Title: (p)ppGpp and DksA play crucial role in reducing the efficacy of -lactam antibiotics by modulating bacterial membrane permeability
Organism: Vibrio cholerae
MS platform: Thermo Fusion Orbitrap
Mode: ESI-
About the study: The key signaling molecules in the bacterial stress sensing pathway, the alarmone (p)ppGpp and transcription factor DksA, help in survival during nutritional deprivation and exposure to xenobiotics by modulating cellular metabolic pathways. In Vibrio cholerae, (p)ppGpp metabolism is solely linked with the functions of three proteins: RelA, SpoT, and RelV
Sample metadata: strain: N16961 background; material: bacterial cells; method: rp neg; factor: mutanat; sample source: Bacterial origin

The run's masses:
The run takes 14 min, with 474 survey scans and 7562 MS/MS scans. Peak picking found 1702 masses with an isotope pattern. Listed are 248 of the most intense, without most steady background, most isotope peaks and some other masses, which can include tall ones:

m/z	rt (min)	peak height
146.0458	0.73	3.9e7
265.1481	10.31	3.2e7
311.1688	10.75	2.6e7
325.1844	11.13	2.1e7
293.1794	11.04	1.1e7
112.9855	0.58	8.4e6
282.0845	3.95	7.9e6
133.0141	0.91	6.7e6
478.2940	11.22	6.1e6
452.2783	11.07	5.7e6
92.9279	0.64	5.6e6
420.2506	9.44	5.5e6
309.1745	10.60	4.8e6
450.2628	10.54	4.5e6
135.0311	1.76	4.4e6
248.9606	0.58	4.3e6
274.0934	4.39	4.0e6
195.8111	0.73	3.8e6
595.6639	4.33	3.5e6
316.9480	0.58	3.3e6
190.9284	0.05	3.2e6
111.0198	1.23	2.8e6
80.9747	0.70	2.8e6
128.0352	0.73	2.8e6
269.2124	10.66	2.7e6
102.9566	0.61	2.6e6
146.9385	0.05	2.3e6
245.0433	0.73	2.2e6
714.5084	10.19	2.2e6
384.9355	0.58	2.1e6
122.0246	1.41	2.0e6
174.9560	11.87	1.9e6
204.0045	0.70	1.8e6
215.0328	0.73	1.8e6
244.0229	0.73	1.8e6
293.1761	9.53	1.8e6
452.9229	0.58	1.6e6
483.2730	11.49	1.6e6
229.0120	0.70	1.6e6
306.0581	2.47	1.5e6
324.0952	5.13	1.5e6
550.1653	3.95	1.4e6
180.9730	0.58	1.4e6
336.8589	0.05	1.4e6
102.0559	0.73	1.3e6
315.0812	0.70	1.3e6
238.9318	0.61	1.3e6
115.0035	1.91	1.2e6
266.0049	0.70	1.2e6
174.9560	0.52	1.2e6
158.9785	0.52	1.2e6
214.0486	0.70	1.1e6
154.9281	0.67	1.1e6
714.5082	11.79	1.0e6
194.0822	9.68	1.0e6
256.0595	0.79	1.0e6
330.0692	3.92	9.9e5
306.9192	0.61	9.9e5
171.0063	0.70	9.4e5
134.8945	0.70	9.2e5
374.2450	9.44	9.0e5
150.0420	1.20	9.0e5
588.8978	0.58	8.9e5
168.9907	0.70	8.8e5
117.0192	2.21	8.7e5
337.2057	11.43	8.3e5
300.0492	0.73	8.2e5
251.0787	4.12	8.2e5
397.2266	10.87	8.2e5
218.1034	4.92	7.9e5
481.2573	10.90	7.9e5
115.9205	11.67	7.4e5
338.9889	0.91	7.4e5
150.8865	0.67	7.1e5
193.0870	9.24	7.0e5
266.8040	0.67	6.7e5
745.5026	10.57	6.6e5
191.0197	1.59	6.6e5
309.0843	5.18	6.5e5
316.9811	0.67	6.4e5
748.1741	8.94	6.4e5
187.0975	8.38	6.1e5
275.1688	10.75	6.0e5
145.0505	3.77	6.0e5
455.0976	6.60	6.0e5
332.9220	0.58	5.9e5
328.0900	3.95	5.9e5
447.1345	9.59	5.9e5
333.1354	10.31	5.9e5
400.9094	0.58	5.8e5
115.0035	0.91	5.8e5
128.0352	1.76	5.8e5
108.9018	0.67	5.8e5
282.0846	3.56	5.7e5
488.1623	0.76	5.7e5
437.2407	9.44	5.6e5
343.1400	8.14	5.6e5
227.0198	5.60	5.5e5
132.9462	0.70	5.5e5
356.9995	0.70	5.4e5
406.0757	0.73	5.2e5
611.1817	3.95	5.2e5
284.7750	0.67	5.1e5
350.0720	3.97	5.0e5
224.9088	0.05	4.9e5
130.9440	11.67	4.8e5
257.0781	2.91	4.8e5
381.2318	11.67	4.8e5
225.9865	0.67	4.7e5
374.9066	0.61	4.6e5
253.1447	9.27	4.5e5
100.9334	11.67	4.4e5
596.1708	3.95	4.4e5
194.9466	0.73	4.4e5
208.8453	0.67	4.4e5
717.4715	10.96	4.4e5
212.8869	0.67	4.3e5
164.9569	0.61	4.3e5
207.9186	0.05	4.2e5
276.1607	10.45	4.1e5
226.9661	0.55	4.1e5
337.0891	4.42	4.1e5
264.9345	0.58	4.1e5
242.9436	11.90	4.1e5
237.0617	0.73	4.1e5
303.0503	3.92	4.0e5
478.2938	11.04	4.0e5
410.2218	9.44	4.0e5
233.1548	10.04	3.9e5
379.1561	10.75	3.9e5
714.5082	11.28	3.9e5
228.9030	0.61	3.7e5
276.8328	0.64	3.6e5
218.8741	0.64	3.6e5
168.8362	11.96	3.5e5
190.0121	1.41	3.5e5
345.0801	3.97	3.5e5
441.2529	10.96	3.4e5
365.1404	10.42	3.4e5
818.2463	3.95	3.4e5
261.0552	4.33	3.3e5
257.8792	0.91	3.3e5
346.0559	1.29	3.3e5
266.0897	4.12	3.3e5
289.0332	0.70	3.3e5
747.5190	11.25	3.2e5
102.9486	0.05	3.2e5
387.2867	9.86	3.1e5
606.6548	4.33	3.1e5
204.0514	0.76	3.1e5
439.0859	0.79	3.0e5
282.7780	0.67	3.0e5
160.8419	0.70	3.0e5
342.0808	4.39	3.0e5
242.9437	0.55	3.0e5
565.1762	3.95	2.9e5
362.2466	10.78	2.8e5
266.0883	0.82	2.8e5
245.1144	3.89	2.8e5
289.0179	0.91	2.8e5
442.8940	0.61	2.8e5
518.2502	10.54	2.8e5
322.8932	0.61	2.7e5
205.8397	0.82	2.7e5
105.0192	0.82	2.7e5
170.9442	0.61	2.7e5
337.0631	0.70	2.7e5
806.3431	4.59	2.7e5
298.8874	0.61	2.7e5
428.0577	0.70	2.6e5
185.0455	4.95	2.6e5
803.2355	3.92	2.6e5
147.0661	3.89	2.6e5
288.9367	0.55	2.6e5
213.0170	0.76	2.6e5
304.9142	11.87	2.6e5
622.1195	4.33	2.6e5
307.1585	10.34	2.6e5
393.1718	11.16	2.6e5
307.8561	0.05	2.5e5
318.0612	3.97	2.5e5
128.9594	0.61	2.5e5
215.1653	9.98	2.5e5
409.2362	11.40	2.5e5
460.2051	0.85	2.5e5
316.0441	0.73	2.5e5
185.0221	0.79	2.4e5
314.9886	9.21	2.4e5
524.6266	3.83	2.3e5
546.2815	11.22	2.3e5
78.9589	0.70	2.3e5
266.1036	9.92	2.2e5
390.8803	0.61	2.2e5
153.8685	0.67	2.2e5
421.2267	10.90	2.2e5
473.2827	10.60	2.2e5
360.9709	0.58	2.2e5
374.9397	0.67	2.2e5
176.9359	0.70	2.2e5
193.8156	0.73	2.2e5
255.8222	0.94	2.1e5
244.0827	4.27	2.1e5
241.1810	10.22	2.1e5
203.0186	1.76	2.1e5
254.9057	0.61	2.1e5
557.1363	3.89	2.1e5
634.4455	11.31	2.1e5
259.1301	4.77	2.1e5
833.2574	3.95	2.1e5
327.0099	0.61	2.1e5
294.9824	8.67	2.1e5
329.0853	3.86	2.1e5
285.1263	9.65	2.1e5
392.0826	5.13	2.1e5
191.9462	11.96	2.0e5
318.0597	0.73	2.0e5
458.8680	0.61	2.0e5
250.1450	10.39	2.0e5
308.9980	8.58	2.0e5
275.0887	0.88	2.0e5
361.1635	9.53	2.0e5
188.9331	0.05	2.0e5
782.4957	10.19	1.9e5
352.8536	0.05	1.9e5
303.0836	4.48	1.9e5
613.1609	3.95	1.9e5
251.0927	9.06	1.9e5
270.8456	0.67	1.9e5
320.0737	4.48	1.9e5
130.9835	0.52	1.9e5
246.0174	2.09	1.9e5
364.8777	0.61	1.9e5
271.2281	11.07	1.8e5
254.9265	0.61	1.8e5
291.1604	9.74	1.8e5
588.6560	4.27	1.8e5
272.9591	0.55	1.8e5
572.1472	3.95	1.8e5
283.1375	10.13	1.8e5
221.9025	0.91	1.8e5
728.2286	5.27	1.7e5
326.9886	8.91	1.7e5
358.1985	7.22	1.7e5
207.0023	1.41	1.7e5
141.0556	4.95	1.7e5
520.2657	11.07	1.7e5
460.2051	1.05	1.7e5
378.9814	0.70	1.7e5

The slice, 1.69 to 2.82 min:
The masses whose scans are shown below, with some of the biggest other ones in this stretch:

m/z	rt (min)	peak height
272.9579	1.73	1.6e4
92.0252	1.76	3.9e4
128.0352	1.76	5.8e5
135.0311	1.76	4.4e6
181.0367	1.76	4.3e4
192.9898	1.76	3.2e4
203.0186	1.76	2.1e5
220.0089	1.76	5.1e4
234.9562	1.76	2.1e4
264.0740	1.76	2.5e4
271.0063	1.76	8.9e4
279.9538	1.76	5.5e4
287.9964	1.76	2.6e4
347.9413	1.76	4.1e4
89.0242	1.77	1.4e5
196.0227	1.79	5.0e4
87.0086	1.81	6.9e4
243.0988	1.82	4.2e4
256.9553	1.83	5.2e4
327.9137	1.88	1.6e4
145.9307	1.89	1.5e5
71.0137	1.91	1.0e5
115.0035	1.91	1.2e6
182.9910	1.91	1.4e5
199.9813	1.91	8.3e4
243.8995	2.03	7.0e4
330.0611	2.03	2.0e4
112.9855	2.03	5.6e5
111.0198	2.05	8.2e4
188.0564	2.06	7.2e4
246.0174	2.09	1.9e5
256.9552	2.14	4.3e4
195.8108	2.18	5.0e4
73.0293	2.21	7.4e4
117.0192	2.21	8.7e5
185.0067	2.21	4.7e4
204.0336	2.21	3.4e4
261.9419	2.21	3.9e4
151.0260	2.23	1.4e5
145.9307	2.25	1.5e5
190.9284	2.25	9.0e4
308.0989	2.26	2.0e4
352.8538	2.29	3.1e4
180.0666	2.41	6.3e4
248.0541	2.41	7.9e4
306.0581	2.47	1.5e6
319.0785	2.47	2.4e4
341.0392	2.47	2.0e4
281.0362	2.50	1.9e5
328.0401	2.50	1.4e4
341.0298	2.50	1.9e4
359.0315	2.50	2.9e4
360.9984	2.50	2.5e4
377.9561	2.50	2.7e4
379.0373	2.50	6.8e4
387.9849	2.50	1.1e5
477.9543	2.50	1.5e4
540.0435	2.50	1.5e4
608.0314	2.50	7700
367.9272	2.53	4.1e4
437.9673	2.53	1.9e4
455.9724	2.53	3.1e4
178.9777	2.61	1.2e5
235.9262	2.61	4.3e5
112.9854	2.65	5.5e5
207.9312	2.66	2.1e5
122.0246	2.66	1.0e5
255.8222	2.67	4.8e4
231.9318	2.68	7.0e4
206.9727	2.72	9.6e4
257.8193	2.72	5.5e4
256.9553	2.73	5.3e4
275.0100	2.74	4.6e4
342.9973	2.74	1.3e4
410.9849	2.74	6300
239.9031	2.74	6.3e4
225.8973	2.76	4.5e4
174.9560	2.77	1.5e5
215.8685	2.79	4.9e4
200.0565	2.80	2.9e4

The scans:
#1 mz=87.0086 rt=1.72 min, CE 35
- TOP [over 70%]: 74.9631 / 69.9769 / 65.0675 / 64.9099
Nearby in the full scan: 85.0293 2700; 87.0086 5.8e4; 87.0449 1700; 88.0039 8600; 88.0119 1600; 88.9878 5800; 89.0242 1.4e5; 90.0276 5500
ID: Reads as inorganic or metal-containing ion.

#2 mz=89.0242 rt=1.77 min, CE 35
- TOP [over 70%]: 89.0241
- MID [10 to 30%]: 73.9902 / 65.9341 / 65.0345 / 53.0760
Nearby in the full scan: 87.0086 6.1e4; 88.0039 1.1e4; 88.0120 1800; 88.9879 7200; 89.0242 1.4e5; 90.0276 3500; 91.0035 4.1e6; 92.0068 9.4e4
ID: Composition C3H5O3-; not identified further. This scan alone may not settle the call.

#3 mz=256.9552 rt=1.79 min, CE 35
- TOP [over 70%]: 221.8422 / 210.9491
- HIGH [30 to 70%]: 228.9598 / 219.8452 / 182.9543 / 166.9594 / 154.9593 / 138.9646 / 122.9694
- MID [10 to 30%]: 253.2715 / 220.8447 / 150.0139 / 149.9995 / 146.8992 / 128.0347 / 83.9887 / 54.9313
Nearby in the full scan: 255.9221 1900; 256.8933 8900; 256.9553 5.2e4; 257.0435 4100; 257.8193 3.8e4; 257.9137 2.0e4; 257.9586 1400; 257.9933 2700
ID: Reads as inorganic or metal-containing ion.

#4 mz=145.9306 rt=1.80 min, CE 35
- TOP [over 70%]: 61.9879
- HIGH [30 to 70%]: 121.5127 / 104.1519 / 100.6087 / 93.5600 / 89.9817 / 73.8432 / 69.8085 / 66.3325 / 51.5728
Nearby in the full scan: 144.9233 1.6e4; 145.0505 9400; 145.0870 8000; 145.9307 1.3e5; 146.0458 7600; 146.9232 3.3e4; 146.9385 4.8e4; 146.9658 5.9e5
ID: Reads as inorganic or metal-containing ion. This scan alone may not settle the call.

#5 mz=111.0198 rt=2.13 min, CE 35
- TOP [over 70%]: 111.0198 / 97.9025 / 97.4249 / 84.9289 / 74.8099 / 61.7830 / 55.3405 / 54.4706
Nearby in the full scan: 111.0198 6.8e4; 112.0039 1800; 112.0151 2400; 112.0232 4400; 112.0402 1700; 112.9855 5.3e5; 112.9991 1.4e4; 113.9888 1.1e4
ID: Ion formula probably C4H3N2O2-. Possibly formed in the source. Much of the strong signal is not assigned to this ion.

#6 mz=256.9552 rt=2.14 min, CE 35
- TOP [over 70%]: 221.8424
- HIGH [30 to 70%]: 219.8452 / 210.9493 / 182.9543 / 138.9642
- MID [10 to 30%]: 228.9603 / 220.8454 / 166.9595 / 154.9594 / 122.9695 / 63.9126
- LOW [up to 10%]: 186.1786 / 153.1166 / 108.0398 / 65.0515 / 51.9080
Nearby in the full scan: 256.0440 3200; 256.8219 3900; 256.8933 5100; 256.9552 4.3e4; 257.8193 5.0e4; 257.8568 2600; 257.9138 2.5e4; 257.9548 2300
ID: Reads as inorganic or metal-containing ion.

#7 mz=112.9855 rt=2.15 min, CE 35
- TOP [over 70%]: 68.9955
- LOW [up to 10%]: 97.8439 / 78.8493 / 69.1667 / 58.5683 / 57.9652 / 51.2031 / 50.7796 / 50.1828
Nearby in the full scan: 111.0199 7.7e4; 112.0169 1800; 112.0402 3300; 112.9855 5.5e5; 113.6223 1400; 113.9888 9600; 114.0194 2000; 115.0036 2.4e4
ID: Likely Trifluoroacetic acid, O=C(O)C(F)(F)F (C2HF3O2, [M-H]-). This scan alone may not settle the call.
Peaks:
- 68.9955 CF3-
Candidates for C2HF3O2 [M-H]-, with the chance of each:
- Trifluoroacetic acid, O=C(O)C(F)(F)F: 0.76
- other: 0.24

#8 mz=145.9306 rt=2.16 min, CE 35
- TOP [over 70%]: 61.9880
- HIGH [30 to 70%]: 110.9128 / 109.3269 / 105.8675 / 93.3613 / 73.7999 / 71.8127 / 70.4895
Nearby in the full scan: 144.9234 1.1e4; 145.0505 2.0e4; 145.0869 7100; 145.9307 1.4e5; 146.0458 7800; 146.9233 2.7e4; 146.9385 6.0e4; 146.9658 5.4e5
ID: Reads as inorganic or metal-containing ion. This scan alone may not settle the call.

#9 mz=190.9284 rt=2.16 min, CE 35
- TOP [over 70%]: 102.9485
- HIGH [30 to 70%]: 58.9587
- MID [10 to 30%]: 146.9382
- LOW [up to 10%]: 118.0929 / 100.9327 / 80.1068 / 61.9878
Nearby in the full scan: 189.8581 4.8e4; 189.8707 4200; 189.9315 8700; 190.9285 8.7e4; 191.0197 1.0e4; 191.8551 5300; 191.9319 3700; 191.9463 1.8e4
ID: Reads as inorganic or metal-containing ion.

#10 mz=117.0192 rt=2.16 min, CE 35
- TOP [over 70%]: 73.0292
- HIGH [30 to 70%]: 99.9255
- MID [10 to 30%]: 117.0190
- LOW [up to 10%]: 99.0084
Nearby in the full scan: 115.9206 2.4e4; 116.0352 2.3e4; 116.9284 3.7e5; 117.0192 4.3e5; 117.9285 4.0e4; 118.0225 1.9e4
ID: Likely Succinic acid, O=C(O)CCC(=O)O (C4H6O4, [M-H]-).
Peaks:
- 117.0190 precursor
- 99.0084 C4H3O3-
- 73.0292 C3H5O2-
Candidates for C4H6O4 [M-H]-, with the chance of each:
- Succinic acid, O=C(O)CCC(=O)O: 0.75
- other: 0.25

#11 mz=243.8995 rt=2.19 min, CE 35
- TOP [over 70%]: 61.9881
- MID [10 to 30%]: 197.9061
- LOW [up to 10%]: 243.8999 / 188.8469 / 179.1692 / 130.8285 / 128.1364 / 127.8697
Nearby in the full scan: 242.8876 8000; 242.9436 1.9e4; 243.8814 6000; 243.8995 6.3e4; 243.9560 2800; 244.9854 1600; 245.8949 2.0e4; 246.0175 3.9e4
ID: Reads as inorganic or metal-containing ion.

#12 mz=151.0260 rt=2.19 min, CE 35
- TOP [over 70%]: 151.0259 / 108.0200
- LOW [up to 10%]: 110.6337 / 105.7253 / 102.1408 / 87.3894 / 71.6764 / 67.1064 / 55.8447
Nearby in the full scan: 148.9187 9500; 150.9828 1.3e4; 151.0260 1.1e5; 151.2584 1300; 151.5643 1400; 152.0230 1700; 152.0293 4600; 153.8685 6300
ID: Ion formula probably C5H3N4O2-. This scan alone may not settle the call.
Peaks:
- 151.0259 precursor
- 108.0200 C4H2N3O-

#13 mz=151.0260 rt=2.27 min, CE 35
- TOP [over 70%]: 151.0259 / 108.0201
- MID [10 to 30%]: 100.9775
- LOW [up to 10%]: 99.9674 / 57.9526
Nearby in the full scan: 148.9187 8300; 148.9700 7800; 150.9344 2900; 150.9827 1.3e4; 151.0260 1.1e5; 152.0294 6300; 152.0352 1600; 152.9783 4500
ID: Composition C5H3N4O2-; not identified further.
Peaks:
- 151.0259 precursor
- 108.0201 C4H2N3O-

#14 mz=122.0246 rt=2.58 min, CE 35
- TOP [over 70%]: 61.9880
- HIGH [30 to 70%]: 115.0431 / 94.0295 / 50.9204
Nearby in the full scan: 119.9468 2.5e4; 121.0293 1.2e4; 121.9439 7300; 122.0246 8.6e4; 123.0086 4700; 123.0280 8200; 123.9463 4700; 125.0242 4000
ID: Ion formula probably C6H4NO2-. This scan alone may not settle the call. Much of the strong signal is not assigned to this ion.

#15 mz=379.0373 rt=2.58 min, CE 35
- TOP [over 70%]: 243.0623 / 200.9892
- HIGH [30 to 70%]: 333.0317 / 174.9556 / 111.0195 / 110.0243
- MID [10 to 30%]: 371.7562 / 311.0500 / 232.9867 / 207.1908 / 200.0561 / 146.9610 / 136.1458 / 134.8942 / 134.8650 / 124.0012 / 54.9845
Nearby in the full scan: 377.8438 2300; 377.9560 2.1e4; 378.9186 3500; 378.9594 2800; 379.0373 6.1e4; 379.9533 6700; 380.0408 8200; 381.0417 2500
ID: Neutral losses: CH2O2 to 333.0317. No formula scored well. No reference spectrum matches.

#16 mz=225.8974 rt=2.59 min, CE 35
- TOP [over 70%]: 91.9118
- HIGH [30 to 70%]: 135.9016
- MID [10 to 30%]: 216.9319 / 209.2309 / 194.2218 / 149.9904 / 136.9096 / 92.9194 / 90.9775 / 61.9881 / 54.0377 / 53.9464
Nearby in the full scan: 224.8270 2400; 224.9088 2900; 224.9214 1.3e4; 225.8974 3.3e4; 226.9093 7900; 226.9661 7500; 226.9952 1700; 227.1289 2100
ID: Reads as inorganic or metal-containing ion.

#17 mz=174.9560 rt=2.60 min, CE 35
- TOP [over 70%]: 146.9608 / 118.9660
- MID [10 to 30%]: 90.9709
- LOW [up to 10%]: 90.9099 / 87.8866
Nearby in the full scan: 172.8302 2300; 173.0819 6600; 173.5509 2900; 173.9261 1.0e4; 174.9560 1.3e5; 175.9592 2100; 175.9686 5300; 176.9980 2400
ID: Likely calcium adduct ion: CaC3H3O6-.

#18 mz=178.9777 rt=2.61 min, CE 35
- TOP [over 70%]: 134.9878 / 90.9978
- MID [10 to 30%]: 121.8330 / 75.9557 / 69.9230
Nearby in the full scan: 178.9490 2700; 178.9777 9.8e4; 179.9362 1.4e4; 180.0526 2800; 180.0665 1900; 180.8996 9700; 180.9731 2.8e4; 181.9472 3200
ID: Reads as inorganic or metal-containing ion.

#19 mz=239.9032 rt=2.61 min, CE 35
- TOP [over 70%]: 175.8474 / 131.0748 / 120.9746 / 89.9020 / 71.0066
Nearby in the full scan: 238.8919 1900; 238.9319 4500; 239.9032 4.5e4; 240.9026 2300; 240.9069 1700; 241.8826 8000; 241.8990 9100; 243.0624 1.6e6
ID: Reads as inorganic or metal-containing ion.

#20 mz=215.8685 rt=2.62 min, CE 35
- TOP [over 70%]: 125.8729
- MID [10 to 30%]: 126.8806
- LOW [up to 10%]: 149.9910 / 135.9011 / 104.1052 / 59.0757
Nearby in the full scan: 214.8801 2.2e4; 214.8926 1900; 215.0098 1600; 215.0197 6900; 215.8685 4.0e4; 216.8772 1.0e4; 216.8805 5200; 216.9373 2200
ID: Reads as inorganic or metal-containing ion.

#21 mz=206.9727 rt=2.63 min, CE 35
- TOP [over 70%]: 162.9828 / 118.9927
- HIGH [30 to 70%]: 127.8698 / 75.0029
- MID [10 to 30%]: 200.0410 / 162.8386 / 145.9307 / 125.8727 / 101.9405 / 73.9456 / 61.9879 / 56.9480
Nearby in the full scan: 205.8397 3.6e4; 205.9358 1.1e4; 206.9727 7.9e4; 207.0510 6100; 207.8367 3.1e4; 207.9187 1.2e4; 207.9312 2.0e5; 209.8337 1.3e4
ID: Reads as inorganic or metal-containing ion.

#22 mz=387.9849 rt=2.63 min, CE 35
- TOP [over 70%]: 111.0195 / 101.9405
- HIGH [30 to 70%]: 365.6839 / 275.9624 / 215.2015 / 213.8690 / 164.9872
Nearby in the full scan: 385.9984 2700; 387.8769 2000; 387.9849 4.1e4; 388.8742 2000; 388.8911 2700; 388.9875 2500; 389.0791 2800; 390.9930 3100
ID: Reads as inorganic or metal-containing ion.

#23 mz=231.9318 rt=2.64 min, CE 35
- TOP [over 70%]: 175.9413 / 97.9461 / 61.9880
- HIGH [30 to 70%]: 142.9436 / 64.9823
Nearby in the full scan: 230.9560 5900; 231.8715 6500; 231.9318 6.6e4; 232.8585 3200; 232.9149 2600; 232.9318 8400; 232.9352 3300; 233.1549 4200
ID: Reads as inorganic or metal-containing ion.

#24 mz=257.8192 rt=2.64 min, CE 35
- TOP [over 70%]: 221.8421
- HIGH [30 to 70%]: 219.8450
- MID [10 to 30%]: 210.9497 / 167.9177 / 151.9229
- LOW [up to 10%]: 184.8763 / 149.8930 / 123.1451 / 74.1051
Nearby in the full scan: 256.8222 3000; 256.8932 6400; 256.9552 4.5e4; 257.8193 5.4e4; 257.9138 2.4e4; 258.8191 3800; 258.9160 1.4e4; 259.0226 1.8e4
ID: Reads as inorganic or metal-containing ion.

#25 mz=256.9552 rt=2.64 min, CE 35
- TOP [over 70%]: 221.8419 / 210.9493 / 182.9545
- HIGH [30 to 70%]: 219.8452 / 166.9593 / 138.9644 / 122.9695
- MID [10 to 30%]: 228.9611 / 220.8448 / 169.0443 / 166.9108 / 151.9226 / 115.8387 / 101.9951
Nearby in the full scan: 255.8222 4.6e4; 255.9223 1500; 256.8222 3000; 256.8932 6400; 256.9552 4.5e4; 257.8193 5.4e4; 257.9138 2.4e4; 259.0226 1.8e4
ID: Reads as inorganic or metal-containing ion.

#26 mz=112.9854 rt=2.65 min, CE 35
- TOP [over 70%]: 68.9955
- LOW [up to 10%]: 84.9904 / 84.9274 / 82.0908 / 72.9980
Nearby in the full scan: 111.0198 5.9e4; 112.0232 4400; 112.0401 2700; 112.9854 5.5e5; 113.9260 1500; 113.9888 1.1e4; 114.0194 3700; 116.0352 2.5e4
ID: Tentatively Trifluoroacetic acid, O=C(O)C(F)(F)F (C2HF3O2, [M-H]-).
Peaks:
- 68.9955 CF3-
Candidates for C2HF3O2 [M-H]-, with the chance of each:
- Trifluoroacetic acid, O=C(O)C(F)(F)F: 0.65
- other: 0.35

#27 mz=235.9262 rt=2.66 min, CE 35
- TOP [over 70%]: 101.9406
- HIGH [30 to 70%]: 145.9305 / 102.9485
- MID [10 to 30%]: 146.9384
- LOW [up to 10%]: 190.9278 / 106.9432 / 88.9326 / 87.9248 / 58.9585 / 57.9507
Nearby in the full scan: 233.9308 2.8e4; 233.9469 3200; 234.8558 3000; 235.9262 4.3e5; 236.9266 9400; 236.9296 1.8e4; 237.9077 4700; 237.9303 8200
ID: Reads as inorganic or metal-containing ion.

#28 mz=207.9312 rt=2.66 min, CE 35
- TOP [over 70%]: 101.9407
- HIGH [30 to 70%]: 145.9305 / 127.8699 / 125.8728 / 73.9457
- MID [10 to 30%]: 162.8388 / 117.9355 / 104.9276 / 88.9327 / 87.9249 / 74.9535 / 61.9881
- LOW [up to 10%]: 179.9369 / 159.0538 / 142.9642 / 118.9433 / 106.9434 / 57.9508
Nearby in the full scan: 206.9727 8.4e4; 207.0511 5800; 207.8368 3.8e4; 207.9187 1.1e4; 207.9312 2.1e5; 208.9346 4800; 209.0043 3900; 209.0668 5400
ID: Reads as inorganic or metal-containing ion.

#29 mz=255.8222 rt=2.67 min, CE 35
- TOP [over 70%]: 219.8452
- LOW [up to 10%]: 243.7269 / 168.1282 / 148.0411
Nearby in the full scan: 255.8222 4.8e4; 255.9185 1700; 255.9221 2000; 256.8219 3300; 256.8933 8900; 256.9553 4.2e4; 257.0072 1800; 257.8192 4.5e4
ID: Reads as inorganic or metal-containing ion.

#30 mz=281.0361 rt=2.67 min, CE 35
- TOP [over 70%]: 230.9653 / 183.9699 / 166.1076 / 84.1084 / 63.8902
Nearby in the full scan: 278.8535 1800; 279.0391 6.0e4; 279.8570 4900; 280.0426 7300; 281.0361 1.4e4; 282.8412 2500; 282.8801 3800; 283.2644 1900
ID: Reads as inorganic or metal-containing ion.

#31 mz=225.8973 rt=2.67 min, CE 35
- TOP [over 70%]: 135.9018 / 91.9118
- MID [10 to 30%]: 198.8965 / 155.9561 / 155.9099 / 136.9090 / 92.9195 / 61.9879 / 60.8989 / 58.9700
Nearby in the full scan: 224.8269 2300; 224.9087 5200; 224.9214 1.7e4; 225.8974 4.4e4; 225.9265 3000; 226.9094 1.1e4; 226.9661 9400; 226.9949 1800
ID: Reads as inorganic or metal-containing ion.

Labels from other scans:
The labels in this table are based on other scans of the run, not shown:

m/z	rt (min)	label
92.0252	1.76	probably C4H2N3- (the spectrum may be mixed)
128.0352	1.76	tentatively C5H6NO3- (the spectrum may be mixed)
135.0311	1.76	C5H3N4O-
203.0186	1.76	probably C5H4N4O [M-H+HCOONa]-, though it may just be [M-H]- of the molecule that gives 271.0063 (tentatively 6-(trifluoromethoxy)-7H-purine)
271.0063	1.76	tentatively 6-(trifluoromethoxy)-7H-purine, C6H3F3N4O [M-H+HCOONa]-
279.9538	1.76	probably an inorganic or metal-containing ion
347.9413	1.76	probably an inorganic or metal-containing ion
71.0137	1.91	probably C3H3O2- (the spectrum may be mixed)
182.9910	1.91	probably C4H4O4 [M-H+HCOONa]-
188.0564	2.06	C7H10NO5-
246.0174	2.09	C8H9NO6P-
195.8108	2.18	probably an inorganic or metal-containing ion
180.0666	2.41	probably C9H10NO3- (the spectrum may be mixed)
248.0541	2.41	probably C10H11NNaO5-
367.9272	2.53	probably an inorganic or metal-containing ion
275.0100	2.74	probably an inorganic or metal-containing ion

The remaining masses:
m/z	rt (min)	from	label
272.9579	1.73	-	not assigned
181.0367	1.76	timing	probably [M+HCOO]- of the molecule that gives 135.0311 (C5H4N4O)
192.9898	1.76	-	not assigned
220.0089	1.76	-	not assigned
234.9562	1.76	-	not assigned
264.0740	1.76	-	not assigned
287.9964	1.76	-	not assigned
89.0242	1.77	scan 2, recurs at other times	probably C3H5O3- (perhaps background, or a peak's tail)
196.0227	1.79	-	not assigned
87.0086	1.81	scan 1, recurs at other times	probably an inorganic or metal-containing ion (perhaps background, or a peak's tail)
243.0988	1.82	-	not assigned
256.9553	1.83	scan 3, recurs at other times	probably an inorganic or metal-containing ion (perhaps background, or a peak's tail)
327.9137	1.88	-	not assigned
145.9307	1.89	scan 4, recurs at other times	probably an inorganic or metal-containing ion (perhaps background, or a peak's tail)
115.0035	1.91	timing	probably [M-H]- of the molecule that gives 182.9910 (C4H4O4)
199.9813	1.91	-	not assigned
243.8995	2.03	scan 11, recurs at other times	probably an inorganic or metal-containing ion (perhaps background, or a peak's tail)
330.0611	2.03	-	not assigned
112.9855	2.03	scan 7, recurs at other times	likely Trifluoroacetic acid, C2HF3O2 [M-H]-, usually a lab contaminant (perhaps background, or a peak's tail)
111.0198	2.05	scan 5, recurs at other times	tentatively C4H3N2O2- (the spectrum may be mixed) (perhaps background, or a peak's tail)
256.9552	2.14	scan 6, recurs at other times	probably an inorganic or metal-containing ion (perhaps background, or a peak's tail)
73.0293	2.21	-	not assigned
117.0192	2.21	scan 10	likely Succinic acid, C4H6O4 [M-H]-
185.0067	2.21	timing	probably [M-H+HCOONa]- of the molecule that gives 117.0192 (likely Succinic acid)
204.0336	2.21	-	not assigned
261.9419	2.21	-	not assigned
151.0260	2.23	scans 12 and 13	tentatively C5H3N4O2-
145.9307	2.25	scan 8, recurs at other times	probably an inorganic or metal-containing ion (perhaps background, or a peak's tail)
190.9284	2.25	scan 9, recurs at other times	probably an inorganic or metal-containing ion (perhaps background, or a peak's tail)
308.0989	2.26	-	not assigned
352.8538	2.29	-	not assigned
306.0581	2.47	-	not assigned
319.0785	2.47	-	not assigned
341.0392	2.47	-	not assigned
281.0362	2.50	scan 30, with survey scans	probably an isotope peak of 279.0391
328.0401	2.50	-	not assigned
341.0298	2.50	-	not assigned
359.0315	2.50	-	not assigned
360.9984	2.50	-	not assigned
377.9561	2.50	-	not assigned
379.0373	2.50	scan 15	not assigned
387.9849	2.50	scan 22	probably an inorganic or metal-containing ion
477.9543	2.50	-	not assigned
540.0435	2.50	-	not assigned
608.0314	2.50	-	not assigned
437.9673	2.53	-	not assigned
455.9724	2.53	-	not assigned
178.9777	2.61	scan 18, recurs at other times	probably an inorganic or metal-containing ion (perhaps background, or a peak's tail)
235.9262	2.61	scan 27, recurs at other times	probably an inorganic or metal-containing ion (perhaps background, or a peak's tail)
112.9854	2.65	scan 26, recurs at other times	tentatively Trifluoroacetic acid, C2HF3O2 [M-H]-, usually a lab contaminant (perhaps background, or a peak's tail)
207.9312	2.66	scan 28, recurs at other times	probably an inorganic or metal-containing ion (perhaps background, or a peak's tail)
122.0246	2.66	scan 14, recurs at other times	tentatively C6H4NO2- (the spectrum may be mixed) (perhaps background, or a peak's tail)
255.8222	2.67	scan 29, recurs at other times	probably an inorganic or metal-containing ion (perhaps background, or a peak's tail)
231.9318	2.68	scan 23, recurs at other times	probably an inorganic or metal-containing ion (perhaps background, or a peak's tail)
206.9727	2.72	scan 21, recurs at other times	probably an inorganic or metal-containing ion (perhaps background, or a peak's tail)
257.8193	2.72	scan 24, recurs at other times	probably an inorganic or metal-containing ion (perhaps background, or a peak's tail)
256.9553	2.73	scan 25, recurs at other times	probably an inorganic or metal-containing ion (perhaps background, or a peak's tail)
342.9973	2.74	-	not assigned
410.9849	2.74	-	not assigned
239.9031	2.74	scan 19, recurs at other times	probably an inorganic or metal-containing ion (perhaps background, or a peak's tail)
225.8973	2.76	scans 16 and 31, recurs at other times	probably an inorganic or metal-containing ion (perhaps background, or a peak's tail)
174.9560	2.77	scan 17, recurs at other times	probably a calcium adduct ion (perhaps background, or a peak's tail)
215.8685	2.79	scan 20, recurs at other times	probably an inorganic or metal-containing ion (perhaps background, or a peak's tail)
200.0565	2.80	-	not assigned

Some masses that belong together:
- At 1.76 min, 2 masses probably come from one molecule, C5H4N4O: 135.0311 [M-H]- and 181.0367 [M+HCOO]-.
- At 1.91 min, 2 masses probably come from one molecule, C4H4O4: 182.9910 [M-H+HCOONa]- and 115.0035 [M-H]-.
- At 2.21 min, 2 masses probably come from one molecule, likely Succinic acid (C4H6O4): 117.0192 [M-H]- and 185.0067 [M-H+HCOONa]-.